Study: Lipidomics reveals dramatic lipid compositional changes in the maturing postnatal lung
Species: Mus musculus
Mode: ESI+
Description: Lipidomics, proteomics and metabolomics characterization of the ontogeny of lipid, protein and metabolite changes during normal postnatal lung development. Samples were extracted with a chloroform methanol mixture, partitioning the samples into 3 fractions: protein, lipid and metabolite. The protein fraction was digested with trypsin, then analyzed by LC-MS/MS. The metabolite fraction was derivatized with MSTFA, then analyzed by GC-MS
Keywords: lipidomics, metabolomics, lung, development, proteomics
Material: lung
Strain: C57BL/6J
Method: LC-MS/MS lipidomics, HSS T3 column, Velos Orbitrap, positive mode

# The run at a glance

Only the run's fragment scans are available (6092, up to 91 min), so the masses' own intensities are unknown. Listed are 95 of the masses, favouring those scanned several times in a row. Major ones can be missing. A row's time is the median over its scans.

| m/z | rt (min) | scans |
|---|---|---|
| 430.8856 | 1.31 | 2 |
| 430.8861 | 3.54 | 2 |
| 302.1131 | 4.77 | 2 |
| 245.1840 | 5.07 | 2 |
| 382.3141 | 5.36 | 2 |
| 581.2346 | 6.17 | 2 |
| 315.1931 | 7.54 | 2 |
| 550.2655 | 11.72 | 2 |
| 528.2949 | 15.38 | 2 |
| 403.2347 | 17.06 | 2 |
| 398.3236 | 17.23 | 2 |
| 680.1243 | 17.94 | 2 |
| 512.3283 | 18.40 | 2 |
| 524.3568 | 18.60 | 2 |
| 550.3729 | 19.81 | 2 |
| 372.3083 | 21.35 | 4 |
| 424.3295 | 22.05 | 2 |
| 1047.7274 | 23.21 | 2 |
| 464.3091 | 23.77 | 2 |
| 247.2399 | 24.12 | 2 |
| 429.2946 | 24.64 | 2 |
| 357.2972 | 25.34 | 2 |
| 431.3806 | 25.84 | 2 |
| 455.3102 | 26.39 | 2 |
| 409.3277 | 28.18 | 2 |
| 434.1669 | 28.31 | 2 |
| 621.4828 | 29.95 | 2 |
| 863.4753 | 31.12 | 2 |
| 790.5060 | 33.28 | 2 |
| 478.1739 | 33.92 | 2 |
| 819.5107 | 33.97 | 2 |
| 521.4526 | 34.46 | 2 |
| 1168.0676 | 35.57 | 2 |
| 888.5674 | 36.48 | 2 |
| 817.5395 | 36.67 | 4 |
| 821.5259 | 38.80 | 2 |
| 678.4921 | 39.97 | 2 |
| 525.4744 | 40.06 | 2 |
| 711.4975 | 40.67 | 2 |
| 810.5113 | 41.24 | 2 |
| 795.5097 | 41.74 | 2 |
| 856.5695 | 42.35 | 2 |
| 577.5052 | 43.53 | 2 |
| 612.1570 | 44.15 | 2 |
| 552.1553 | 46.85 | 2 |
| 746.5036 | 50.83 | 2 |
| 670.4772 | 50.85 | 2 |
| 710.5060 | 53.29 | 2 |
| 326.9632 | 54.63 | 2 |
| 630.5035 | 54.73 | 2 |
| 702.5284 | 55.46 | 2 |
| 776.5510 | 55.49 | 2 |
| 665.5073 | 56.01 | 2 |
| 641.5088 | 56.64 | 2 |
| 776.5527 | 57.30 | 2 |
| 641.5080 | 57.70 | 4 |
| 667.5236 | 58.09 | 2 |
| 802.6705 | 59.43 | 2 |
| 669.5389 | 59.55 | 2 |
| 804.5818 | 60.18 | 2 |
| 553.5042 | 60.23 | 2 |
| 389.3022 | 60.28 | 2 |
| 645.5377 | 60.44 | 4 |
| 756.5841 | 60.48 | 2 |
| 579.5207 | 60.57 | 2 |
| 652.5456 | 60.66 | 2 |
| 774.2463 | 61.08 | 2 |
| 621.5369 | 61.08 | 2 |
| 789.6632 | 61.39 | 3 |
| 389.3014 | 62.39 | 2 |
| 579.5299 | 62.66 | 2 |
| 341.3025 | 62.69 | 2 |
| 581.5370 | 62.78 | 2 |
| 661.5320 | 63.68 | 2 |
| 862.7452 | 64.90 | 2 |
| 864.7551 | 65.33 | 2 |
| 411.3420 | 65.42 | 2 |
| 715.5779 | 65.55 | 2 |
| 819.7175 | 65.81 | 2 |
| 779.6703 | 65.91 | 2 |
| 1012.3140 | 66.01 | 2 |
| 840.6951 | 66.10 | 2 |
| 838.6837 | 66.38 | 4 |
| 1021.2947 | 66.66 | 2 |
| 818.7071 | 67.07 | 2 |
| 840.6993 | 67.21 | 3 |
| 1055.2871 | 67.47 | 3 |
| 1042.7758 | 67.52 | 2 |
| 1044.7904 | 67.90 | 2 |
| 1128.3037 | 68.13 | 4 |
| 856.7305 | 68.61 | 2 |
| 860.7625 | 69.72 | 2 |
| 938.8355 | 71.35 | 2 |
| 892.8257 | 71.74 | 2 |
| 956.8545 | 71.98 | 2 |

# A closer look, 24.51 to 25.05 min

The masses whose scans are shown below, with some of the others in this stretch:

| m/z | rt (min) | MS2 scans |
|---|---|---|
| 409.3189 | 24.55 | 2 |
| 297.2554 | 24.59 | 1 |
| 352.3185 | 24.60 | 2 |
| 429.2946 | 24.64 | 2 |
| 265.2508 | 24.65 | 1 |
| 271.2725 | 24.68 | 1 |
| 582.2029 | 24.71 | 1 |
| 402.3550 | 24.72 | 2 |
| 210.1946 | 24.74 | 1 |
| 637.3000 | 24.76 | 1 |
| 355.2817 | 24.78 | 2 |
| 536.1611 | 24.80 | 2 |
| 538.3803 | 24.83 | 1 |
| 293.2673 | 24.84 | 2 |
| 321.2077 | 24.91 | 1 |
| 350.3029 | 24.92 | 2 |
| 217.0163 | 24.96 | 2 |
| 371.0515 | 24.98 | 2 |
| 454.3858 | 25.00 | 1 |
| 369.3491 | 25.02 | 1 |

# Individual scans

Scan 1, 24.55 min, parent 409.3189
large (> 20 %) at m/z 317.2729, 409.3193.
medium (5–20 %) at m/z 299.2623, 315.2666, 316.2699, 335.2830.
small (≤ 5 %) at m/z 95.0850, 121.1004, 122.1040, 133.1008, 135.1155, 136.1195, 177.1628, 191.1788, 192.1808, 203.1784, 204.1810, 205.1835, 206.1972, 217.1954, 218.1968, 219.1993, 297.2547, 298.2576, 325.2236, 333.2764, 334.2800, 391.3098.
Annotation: Neutral losses: H2O to 391.3098. Small ions: 135.1155 C10H15+, 121.1004 C9H13+. Formula: undetermined. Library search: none.

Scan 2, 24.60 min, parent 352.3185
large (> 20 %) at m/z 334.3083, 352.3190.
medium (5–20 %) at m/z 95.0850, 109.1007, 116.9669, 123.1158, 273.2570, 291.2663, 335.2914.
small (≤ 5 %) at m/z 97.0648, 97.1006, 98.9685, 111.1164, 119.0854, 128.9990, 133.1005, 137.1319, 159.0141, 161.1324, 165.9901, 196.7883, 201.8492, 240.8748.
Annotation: Neutral losses: H2O to 334.3083. Peaks explained: 335.2914 C22H39O2+, 334.3083 C22H40NO+, 95.0850 C7H11+. C22H42NO2+; most likely C22H41NO2 as [M+H]+. No structure assigned. Estimated probability 0.89.

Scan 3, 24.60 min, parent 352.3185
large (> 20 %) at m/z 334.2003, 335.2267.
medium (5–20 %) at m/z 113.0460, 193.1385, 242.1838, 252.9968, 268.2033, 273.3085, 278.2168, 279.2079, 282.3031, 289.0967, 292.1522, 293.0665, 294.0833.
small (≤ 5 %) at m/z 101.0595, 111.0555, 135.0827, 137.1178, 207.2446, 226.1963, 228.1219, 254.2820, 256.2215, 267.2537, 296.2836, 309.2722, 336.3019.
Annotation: The ion is C22H42NO2+. This scan alone may not settle the call. Much of the strong signal is not assigned to this ion.

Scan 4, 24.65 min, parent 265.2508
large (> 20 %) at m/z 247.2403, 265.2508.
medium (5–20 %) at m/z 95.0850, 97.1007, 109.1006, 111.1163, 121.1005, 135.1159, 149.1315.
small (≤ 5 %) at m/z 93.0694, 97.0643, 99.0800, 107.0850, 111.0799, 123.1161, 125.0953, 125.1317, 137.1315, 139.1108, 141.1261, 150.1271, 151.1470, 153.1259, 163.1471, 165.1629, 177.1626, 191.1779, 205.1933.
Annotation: Assigned ions: 247.2403 C18H31+, 135.1159 C10H15+, 121.1005 C9H13+, 109.1006 C8H13+, 97.1007 C7H13+, 95.0850 C7H11+. The ion is C18H33O+. Estimated probability 1.00.

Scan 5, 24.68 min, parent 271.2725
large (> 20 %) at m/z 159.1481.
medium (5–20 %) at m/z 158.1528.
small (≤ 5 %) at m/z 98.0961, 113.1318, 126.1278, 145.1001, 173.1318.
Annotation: Formula candidates: C16H35N2O+ 0.74. Top candidate: [M+H]+ of C16H34N2O. Under C16H35N2O+: assigned product ions: 159.1481 C8H19N2O+, 158.1528 C9H20NO+, 113.1318 C8H17+. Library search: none.

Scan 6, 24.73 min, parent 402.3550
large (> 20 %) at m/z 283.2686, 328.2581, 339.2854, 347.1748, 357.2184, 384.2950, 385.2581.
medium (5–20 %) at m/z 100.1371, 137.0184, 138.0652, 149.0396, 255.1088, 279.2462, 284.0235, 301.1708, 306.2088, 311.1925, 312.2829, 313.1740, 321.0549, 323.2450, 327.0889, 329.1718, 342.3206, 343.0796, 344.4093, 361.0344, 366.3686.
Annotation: Tentative composition C23H48NO4+. Much of the strong signal is not assigned to this ion.

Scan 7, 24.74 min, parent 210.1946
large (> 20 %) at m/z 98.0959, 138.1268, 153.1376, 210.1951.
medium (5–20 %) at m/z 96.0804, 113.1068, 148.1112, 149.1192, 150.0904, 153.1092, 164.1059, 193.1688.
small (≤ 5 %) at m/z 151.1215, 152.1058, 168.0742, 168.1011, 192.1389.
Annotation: Neutral losses: NH3 to 193.1688. Assigned product ions: 153.1376 C9H17N2+, 138.1268 C9H16N+. C12H24N3+; most likely C12H23N3 as [M+H]+. No structure assigned. Estimated probability 0.84.

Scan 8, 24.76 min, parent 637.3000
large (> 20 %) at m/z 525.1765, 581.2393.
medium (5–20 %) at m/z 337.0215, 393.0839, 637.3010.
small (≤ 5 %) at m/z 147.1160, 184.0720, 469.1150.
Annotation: Neutral losses: C4H8 to 581.2393. Formula candidates: C29H49O15+ 0.66. Top candidate: [M+H]+ of C29H48O15. Under C29H49O15+: fragments: 581.2393 C25H41O15+, 525.1765 C21H33O15+, 393.0839 C11H21O15+. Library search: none.

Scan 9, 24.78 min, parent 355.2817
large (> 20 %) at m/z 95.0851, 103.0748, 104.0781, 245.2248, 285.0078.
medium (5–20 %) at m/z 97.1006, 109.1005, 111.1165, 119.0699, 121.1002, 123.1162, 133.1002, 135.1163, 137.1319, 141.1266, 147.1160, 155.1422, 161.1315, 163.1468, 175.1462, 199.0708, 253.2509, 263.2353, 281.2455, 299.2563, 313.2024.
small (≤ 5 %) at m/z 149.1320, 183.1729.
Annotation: Fragments: 263.2353 C18H31O+, 245.2248 C18H29+, 103.0748 C5H11O2+, 95.0851 C7H11+. C21H39O4+; most likely C21H38O4 as [M+H]+. No structure assigned. Estimated probability 0.78.

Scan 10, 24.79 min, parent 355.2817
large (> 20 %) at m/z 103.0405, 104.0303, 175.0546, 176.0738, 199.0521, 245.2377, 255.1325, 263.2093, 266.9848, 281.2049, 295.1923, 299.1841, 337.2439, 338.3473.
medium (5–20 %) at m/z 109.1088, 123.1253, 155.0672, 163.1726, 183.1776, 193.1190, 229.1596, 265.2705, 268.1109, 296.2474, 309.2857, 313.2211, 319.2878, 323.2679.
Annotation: The ion is C21H39O4+. This scan alone may not settle the call. Much of the strong signal is not assigned to this ion.

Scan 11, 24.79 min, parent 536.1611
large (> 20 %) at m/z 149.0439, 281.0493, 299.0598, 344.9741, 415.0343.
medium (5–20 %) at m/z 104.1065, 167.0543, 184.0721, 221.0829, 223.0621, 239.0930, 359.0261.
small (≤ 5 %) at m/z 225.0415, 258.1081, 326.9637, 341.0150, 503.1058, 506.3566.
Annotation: Small ions: 149.0439 C5H9O5+, 104.1065 C5H14NO+. Often a marker: 104.1065 (choline); isomers are possible. Formula: undetermined. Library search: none.

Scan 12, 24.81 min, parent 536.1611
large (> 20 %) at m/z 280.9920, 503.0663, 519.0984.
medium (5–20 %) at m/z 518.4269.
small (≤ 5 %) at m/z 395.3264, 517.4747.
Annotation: Reads as siloxane background ion. This scan alone may not settle the call. Estimated probability 0.93.

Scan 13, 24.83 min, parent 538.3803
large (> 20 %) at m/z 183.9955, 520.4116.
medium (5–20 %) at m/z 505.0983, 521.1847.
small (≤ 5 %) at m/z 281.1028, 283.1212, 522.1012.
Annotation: Tentative composition C27H57NO7P+. This scan alone may not settle the call. Much of the strong signal is not assigned to this ion.

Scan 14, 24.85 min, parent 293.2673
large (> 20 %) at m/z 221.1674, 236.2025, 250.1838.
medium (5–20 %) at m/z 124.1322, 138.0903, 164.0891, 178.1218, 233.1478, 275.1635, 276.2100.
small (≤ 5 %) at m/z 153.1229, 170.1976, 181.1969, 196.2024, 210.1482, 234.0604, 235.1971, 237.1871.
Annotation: The ion is C17H33N4+. This scan alone may not settle the call. Much of the strong signal is not assigned to this ion.

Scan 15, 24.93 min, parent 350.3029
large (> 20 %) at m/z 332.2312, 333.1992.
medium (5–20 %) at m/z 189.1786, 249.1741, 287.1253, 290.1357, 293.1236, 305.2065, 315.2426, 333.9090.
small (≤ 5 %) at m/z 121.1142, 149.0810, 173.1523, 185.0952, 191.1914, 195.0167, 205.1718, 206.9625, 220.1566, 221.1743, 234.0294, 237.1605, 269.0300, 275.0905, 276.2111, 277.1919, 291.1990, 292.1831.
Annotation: Tentative composition C22H40NO2+. Much of the strong signal is not assigned to this ion.

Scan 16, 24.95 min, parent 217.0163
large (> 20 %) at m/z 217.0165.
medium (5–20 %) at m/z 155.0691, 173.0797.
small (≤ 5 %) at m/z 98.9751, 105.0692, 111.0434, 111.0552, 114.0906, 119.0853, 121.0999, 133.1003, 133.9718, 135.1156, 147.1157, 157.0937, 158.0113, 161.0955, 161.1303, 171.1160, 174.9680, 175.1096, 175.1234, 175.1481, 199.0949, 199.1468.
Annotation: Small ions: 111.0434 C6H7O2+. Formula: undetermined. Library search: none.

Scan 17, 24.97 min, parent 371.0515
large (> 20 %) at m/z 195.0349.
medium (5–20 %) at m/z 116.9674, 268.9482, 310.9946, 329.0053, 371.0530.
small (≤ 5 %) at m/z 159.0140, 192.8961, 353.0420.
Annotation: Reads as metal adduct ion. Estimated probability 0.78.

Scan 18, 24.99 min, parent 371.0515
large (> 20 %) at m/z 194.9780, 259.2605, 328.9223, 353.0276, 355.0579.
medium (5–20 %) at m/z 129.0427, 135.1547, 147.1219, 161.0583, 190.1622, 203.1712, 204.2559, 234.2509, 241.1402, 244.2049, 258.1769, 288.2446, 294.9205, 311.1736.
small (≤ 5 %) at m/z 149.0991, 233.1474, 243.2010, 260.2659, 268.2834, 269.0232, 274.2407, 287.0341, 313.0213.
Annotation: Reads as metal adduct ion. This scan alone may not settle the call. Estimated probability 0.76.

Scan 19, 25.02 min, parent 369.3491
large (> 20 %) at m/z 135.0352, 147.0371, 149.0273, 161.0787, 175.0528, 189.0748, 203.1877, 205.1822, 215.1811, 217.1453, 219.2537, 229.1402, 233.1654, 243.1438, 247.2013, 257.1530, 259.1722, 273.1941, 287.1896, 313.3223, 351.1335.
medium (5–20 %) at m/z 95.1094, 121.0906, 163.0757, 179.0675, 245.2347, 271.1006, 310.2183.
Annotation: Tentative composition C27H45+. This scan alone may not settle the call. Much of the strong signal is not assigned to this ion.

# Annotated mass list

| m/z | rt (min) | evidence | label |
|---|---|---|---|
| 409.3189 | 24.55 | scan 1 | unknown |
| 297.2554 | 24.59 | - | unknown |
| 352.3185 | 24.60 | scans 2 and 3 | probably C22H41NO2 [M+H]+ |
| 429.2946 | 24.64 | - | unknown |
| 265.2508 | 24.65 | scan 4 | C18H33O+ |
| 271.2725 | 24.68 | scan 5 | unknown |
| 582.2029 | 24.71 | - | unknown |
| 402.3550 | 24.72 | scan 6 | tentatively C23H48NO4+ (the spectrum may be mixed) |
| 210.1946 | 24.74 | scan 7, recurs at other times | probably C12H23N3 [M+H]+ (perhaps background, or a peak's tail) |
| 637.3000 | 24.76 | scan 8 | unknown |
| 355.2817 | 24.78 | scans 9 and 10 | probably C21H38O4 [M+H]+ |
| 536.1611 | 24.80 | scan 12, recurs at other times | probably a siloxane background ion (perhaps background, or a peak's tail) |
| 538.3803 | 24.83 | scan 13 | tentatively C27H57NO7P+ (the spectrum may be mixed) |
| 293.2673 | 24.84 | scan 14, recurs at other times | probably C17H33N4+ (the spectrum may be mixed) (perhaps background, or a peak's tail) |
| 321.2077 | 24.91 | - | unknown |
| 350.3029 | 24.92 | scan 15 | tentatively C22H40NO2+ (the spectrum may be mixed) |
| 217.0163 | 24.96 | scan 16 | unknown |
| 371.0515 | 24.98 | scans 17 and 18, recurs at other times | probably a metal adduct ion (perhaps background, or a peak's tail) |
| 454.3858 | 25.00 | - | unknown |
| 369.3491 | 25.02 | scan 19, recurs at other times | tentatively C27H45+ (the spectrum may be mixed) (perhaps background, or a peak's tail) |